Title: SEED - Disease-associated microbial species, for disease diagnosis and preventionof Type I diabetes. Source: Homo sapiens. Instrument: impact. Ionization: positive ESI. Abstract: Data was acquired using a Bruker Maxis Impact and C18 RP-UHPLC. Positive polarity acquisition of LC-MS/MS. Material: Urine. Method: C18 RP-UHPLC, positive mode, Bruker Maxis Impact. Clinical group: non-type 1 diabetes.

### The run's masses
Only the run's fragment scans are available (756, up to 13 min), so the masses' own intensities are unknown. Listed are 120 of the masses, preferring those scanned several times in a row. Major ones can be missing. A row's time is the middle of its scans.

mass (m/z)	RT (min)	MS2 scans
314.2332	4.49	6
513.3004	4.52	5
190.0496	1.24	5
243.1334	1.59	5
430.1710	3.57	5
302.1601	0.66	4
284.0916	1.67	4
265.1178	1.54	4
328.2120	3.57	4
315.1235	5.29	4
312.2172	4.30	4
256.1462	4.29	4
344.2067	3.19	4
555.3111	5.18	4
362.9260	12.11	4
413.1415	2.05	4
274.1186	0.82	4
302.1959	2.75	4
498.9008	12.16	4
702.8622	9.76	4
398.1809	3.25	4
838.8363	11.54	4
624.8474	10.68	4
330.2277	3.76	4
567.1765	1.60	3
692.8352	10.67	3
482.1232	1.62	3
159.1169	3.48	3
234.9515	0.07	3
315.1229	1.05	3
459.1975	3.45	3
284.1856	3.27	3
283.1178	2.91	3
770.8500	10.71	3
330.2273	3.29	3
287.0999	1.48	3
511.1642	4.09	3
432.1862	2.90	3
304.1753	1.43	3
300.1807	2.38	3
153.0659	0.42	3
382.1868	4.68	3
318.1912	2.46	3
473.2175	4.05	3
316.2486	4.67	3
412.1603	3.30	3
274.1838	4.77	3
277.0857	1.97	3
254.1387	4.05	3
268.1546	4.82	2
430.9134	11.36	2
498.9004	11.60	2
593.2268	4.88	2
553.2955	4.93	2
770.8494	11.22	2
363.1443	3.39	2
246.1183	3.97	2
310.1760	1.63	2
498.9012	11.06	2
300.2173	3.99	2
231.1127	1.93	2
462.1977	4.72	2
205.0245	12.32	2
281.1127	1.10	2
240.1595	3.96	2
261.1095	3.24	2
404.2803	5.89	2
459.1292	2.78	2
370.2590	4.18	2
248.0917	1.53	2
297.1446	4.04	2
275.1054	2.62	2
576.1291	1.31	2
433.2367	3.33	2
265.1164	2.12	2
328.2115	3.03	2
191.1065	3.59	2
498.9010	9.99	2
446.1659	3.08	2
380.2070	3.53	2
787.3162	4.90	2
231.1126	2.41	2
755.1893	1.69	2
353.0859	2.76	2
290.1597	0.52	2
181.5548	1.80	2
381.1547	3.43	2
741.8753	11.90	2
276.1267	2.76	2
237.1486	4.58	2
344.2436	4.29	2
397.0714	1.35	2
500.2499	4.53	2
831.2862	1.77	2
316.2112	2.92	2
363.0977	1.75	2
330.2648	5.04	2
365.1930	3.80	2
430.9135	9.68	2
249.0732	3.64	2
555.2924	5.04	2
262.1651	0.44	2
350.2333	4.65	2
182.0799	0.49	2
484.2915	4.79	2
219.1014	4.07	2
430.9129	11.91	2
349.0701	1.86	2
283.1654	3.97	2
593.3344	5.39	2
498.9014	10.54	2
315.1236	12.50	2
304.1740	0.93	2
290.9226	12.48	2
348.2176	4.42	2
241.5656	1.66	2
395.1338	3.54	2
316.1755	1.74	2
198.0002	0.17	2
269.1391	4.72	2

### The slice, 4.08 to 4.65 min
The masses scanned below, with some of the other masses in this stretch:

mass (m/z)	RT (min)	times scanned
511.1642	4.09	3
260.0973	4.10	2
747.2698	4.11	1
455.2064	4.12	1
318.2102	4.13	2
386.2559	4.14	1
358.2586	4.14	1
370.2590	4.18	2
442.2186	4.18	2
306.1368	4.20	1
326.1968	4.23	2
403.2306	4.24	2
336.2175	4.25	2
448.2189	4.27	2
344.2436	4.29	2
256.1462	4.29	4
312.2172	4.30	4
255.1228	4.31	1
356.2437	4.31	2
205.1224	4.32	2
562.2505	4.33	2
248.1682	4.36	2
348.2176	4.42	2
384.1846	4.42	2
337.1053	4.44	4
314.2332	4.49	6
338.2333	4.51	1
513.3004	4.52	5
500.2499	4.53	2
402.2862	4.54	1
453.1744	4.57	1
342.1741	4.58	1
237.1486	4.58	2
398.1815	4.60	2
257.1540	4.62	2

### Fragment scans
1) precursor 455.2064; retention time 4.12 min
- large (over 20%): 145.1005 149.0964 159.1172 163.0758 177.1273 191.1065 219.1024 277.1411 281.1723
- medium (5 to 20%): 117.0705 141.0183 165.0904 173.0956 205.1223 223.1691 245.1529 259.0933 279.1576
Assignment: Assigned ions: 219.1024 C13H15O3+, 191.1065 C12H15O2+, 177.1273 C12H17O+, 163.0758 C10H11O2+, 159.1172 C12H15+, 149.0964 C10H13O+. Ion formula probably C26H31O7+.

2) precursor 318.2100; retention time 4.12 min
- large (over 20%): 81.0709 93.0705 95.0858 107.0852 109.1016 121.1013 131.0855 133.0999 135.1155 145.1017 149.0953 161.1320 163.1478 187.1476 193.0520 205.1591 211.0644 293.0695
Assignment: Peaks explained: 163.1478 C12H19+, 121.1013 C9H13+, 107.0852 C8H11+, 95.0858 C7H11+. Ion formula probably C16H32NO3S+.

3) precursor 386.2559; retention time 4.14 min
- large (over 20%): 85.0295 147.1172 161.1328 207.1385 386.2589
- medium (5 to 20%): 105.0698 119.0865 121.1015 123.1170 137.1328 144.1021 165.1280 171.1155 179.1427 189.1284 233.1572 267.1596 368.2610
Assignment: Small ions: 165.1280 C11H17O+, 161.1328 C12H17+, 147.1172 C11H15+, 144.1021 C7H14NO2+, 105.0698 C8H9+. Formula: undetermined. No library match.

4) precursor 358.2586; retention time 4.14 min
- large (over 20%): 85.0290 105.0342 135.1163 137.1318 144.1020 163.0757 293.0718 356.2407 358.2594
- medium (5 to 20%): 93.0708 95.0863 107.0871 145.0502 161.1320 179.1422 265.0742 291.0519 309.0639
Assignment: Fragments: 163.0757 C10H11O2+, 144.1020 C7H14NO2+, 85.0290 C4H5O2+. [M+H]+ of CAR 12:1;O, C19H35NO5 (rule-based lipid annotation).

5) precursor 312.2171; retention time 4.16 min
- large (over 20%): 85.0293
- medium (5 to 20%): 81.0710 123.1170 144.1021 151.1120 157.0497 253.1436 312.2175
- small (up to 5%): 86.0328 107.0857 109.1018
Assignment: Assigned ions: 253.1436 C14H21O4+, 151.1120 C10H15O+, 144.1021 C7H14NO2+, 85.0293 C4H5O2+. Fragments are those of a acylcarnitine. Mass fits CAR 10:2, C17H29NO4, as [M+H]+.

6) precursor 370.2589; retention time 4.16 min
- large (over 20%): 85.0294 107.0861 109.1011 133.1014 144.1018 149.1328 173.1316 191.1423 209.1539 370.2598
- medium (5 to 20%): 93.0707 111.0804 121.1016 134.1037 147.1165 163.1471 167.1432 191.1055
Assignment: Fragments: 209.1539 C13H21O2+, 191.1423 C13H19O+, 149.1328 C11H17+, 133.1014 C10H13+, 109.1011 C8H13+, 85.0294 C4H5O2+. Level 3: CAR 13:2;O | C20H35NO5 | [M+H]+. Only the carbons, unsaturation and extra oxygens of the chain are known.

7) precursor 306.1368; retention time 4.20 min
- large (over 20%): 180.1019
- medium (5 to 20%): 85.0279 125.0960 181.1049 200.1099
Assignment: C13H24NO5S+; most likely C13H23NO5S as [M+H]+. No structure assigned. This scan alone may not settle the call.

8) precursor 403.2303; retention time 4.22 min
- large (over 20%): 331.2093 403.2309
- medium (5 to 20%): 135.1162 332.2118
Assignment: Peaks explained: 331.2093 C15H32NaO6+, 135.1162 C10H15+. C18H36NaO8+; most likely C18H36O8 as [M+Na]+. No structure assigned.

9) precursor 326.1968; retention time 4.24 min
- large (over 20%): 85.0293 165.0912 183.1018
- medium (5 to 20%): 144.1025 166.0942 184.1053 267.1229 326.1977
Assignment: Assigned ions: 183.1018 C10H15O3+, 165.0912 C10H13O2+, 85.0293 C4H5O2+. Level 3: CAR 10:3;O | C17H27NO5 | [M+H]+.

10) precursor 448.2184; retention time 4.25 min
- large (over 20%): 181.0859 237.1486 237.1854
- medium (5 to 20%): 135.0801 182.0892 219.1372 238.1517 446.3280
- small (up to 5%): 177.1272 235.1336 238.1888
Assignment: Fragment formulas: 237.1854 C15H25O2+, 237.1486 C14H21O3+, 181.0859 C10H13O3+. Ion formula probably C20H34NO10+.

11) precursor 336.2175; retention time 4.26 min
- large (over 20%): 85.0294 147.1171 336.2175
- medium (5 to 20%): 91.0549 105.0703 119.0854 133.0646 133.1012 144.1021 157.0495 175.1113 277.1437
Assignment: Mass differences fit C3H9N to 277.1437. Assigned product ions: 277.1437 C16H21O4+, 147.1171 C11H15+, 144.1021 C7H14NO2+, 133.1012 C10H13+, 105.0703 C8H9+, 85.0294 C4H5O2+. C19H30NO4+; most likely C19H29NO4 as [M+H]+. No structure assigned.

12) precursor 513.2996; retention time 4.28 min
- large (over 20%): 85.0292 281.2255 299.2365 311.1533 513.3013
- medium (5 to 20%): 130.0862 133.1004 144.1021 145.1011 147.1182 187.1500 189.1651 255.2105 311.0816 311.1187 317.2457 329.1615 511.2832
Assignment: Small ions: 145.1011 C11H13+, 144.1021 C7H14NO2+, 133.1004 C10H13+, 85.0292 C4H5O2+. Formula: undetermined. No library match.

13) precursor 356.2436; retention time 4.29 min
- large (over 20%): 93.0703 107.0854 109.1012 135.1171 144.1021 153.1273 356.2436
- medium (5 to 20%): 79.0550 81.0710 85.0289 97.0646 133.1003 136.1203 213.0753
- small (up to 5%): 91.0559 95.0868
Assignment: Fragment formulas: 153.1273 C10H17O+, 135.1171 C10H15+, 109.1012 C8H13+, 107.0854 C8H11+. C19H34NO5+; most likely C19H33NO5 as [M+H]+. No structure assigned.

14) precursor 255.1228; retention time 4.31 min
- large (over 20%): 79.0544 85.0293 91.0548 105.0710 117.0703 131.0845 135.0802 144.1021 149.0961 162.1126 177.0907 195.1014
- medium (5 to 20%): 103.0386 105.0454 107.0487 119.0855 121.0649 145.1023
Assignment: Mass differences fit C2H4O2 to 195.1014. Fragment formulas: 195.1014 C11H15O3+, 177.0907 C11H13O2+, 135.0802 C9H11O+, 85.0293 C4H5O2+. C13H19O5+; most likely C13H18O5 as [M+H]+. No structure assigned.
Ranked candidates for C13H18O5 [M+H]+: Trichocladinol A, CC(=O)OCC12C(C)C=CC3OC(C)(OC31)C2O, p=0.14 | not listed, p=0.86

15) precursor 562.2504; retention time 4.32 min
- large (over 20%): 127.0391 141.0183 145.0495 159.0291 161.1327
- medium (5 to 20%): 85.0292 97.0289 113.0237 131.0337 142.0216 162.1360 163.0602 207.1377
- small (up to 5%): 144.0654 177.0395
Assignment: Fragments: 161.1327 C12H17+, 141.0183 C6H5O4+. C25H40NO13+; most likely C25H36O13 as [M+NH4]+. No structure assigned. Likely class: Organooxygen compounds.

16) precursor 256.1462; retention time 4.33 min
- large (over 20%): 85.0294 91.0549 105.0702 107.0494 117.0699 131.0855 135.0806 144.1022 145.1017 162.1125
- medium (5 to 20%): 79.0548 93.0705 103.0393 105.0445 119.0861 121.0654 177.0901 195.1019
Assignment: Small ions: 135.0806 C9H11O+, 131.0855 C10H11+, 117.0699 C9H9+, 105.0702 C8H9+, 91.0549 C7H7+. Commonly read as 91.0549 (benzyl or tropylium), though other structures fit. Formula: undetermined. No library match.

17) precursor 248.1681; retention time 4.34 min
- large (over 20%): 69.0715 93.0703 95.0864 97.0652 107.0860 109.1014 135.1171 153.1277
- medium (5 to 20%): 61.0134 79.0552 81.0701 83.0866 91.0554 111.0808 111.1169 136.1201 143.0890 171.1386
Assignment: Ion formula C12H26NO2S+; adduct and structure open. This scan alone may not settle the call.

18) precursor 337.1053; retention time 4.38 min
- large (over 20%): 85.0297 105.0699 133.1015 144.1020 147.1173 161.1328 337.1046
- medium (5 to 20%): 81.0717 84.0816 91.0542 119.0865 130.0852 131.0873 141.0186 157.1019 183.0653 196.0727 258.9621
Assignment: Small ions: 157.1019 C12H13+, 147.1173 C11H15+, 133.1015 C10H13+, 105.0699 C8H9+, 84.0816 C5H10N+. Formula: undetermined. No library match.

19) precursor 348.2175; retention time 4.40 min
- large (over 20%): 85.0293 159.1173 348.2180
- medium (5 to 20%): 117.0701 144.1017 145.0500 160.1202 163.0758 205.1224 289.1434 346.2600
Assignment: Peaks explained: 159.1173 C12H15+, 144.1017 C7H14NO2+, 85.0293 C4H5O2+. Ion formula C20H30NO4+; adduct and structure open. Likely class: Fatty Acyls.

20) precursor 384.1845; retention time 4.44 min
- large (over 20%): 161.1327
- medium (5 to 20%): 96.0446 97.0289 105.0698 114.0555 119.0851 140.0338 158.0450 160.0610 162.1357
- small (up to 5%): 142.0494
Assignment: Small ions: 161.1327 C12H17+, 119.0851 C9H11+, 114.0555 C5H8NO2+, 97.0289 C5H5O2+, 96.0446 C5H6NO+. Ranked ion formulas (unconfirmed): C19H30NO5S+ 0.30. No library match.

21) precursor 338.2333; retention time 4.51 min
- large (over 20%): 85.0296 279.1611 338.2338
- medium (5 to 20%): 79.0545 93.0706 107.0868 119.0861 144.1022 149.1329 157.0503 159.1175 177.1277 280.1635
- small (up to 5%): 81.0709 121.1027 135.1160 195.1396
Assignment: Fragment formulas: 149.1329 C11H17+, 144.1022 C7H14NO2+. acylcarnitine; CAR 12:3; C19H31NO4; [M+H]+. Double-bond position and branching are not determined.

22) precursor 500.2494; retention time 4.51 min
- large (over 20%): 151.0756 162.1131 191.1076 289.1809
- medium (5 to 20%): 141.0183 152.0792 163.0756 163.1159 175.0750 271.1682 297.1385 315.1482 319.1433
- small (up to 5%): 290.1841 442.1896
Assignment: Fragment formulas: 289.1809 C18H25O3+, 191.1076 C12H15O2+, 175.0750 C11H11O2+, 162.1131 C7H16NO3+, 151.0756 C9H11O2+, 141.0183 C6H5O4+. Ion formula C24H38NO10+; adduct and structure open.

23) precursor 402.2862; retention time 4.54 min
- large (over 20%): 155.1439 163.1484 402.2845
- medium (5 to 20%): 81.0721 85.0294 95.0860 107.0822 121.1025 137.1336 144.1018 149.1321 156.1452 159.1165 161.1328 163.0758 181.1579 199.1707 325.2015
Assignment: Fragment formulas: 163.1484 C12H19+, 155.1439 C10H19O+, 144.1018 C7H14NO2+. C21H40NO6+; most likely C21H39NO6 as [M+H]+. No structure assigned.

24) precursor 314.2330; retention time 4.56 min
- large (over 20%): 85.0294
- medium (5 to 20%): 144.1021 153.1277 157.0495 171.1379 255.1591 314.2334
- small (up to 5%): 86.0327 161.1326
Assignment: Fragment formulas: 255.1591 C14H23O4+, 157.0495 C7H9O4+, 153.1277 C10H17O+, 85.0294 C4H5O2+. Lipid: CAR 10:1 (C17H31NO4, [M+H]+). The chain is known only by its carbons and double bonds.

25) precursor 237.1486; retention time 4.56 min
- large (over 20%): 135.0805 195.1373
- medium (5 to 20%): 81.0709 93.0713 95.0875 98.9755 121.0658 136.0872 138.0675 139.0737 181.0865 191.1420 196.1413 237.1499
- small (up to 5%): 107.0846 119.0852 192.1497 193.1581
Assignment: Assigned product ions: 195.1373 C12H19O2+, 193.1581 C13H21O+, 181.0865 C10H13O3+, 135.0805 C9H11O+, 121.0658 C8H9O+, 107.0846 C8H11+. Ion formula C14H21O3+; adduct and structure open.

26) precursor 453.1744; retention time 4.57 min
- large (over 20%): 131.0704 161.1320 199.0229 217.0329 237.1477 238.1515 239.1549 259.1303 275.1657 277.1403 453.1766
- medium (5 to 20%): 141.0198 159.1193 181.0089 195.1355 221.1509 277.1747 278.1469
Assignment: Small ions: 161.1320 C12H17+, 131.0704 C6H11O3+. Formula: undetermined. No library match.

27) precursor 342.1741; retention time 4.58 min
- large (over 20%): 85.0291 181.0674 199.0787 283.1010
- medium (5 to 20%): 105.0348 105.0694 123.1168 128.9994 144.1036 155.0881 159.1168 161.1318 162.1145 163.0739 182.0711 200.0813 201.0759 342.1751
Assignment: Mass differences fit C3H9N to 283.1010. Small ions: 161.1318 C12H17+, 159.1168 C12H15+, 123.1168 C9H15+, 105.0694 C8H9+, 85.0291 C4H5O2+. Ranked ion formulas (unconfirmed): C17H28NO4S+ 0.18. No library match.

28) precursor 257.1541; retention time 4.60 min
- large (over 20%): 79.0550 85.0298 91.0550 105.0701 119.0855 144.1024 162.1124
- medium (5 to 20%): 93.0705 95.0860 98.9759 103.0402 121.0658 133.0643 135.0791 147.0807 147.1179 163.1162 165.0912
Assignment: Small ions: 119.0855 C9H11+, 105.0701 C8H9+, 93.0705 C7H9+, 91.0550 C7H7+, 79.0550 C6H7+. Commonly read as 91.0550 (benzyl or tropylium), though other structures fit. Formula: undetermined. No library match.

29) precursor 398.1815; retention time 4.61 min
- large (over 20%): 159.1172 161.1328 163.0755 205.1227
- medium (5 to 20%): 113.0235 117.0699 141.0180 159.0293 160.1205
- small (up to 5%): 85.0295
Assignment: Assigned ions: 161.1328 C12H17+, 159.1172 C12H15+. C19H28NO8+; most likely C19H24O8 as [M+NH4]+. No structure assigned. Likely class: Organooxygen compounds.

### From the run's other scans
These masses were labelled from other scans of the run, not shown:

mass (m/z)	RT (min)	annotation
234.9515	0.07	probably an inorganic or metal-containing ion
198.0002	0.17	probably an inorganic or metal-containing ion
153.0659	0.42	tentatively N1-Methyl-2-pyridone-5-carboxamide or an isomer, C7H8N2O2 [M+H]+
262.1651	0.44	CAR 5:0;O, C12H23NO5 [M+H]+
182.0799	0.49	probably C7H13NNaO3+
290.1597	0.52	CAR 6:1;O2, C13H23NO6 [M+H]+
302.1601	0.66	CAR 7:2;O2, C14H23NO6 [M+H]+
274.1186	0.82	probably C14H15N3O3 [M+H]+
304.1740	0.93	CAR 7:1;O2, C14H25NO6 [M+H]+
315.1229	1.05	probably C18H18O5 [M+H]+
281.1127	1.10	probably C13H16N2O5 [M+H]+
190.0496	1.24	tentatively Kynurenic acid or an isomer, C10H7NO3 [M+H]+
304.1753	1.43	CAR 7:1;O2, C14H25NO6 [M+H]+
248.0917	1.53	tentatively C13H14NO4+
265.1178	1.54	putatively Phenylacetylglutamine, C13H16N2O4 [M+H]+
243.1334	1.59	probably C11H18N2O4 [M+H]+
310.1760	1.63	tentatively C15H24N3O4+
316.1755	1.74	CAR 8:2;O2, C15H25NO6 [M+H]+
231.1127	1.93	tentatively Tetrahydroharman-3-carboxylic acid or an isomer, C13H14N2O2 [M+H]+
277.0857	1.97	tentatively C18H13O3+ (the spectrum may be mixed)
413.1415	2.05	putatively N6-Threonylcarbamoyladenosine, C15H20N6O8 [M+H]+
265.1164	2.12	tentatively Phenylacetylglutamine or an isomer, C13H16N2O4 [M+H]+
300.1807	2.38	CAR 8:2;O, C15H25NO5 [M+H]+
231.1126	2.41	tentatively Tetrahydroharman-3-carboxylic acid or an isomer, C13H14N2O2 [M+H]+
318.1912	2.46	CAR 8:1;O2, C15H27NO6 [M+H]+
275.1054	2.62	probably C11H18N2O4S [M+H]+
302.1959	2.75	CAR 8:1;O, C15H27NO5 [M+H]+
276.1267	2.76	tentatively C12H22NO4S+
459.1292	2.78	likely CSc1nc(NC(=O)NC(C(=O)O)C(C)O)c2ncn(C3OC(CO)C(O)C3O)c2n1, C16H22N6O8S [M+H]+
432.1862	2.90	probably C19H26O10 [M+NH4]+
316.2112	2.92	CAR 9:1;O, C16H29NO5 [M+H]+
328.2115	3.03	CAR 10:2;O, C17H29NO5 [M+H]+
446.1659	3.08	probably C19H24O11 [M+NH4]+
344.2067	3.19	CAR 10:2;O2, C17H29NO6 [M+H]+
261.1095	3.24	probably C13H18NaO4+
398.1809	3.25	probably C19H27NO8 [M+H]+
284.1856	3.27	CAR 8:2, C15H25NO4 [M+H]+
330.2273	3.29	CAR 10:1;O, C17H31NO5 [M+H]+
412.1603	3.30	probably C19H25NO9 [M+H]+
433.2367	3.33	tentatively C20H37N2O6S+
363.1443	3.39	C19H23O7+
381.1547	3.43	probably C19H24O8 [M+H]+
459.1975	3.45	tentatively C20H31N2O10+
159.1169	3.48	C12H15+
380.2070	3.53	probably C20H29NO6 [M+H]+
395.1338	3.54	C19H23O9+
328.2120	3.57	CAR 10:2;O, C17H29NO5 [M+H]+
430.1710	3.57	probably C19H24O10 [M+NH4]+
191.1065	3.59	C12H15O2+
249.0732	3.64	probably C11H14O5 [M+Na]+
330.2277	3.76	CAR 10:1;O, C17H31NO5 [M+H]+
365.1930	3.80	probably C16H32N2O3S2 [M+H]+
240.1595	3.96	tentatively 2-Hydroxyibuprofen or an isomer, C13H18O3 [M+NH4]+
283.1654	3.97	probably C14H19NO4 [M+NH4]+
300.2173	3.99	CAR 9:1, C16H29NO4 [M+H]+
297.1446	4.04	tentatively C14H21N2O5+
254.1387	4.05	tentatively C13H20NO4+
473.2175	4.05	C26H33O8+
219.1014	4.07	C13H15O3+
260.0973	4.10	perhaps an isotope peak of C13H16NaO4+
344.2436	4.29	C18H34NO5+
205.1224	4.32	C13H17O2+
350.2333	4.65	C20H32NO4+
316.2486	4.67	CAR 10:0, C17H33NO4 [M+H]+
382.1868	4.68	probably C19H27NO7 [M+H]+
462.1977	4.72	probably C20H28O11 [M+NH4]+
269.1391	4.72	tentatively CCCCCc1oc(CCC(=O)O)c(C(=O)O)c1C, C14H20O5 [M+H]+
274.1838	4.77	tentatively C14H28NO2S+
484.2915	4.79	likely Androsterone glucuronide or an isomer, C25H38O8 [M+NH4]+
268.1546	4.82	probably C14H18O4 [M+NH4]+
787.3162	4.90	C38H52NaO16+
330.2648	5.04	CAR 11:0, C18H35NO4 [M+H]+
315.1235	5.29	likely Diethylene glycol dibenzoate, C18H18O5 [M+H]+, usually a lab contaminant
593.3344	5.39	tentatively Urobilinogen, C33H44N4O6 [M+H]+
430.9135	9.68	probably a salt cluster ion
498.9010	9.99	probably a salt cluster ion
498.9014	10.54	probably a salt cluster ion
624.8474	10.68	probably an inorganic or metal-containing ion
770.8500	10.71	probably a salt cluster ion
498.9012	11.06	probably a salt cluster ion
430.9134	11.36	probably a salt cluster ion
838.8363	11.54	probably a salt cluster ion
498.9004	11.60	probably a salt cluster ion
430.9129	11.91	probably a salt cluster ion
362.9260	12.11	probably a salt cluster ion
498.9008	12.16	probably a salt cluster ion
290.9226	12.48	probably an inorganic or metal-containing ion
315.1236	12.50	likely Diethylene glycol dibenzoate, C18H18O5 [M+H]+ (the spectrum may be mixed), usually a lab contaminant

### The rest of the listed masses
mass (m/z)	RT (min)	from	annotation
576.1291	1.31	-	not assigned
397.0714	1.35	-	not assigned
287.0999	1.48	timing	probably [M+Na]+ of the molecule that gives 265.1178 (putatively Phenylacetylglutamine)
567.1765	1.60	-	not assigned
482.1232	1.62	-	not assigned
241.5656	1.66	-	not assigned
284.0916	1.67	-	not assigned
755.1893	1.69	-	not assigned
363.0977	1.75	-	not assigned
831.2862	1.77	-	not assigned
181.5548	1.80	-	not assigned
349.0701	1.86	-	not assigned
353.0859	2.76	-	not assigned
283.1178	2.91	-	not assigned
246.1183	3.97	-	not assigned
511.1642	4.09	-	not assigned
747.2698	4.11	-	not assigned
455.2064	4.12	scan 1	tentatively C26H31O7+
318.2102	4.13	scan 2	tentatively C16H32NO3S+
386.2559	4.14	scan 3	not assigned
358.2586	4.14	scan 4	CAR 12:1;O, C19H35NO5 [M+H]+
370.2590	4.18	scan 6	CAR 13:2;O, C20H35NO5 [M+H]+
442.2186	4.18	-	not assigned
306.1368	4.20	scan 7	probably C13H23NO5S [M+H]+
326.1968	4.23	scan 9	CAR 10:3;O, C17H27NO5 [M+H]+
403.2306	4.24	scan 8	probably C18H36O8 [M+Na]+
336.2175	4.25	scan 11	probably C19H29NO4 [M+H]+
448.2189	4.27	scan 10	tentatively C20H34NO10+
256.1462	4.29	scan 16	not assigned
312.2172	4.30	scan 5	CAR 10:2, C17H29NO4 [M+H]+
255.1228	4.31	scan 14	probably C13H18O5 [M+H]+
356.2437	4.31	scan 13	probably C19H33NO5 [M+H]+
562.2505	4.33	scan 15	probably C25H36O13 [M+NH4]+
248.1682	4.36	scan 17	probably C12H26NO2S+
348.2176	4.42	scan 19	C20H30NO4+
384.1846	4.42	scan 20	not assigned
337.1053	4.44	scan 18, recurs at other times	not assigned (perhaps background, or a peak's tail)
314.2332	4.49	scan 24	CAR 10:1, C17H31NO4 [M+H]+
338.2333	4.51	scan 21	CAR 12:3, C19H31NO4 [M+H]+
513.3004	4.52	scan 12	not assigned
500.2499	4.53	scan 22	C24H38NO10+
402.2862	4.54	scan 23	probably C21H39NO6 [M+H]+
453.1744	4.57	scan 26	not assigned
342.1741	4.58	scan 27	not assigned
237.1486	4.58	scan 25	C14H21O3+
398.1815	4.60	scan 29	probably C19H24O8 [M+NH4]+
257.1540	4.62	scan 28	not assigned
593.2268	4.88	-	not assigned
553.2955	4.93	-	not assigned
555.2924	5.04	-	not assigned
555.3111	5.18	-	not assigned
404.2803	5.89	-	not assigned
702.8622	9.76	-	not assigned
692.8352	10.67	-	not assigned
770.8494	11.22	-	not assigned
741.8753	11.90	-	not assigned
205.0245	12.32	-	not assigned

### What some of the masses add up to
- At 1.54 min, 2 masses probably come from one molecule, putatively Phenylacetylglutamine (C13H16N2O4): 265.1178 [M+H]+ and 287.0999 [M+Na]+.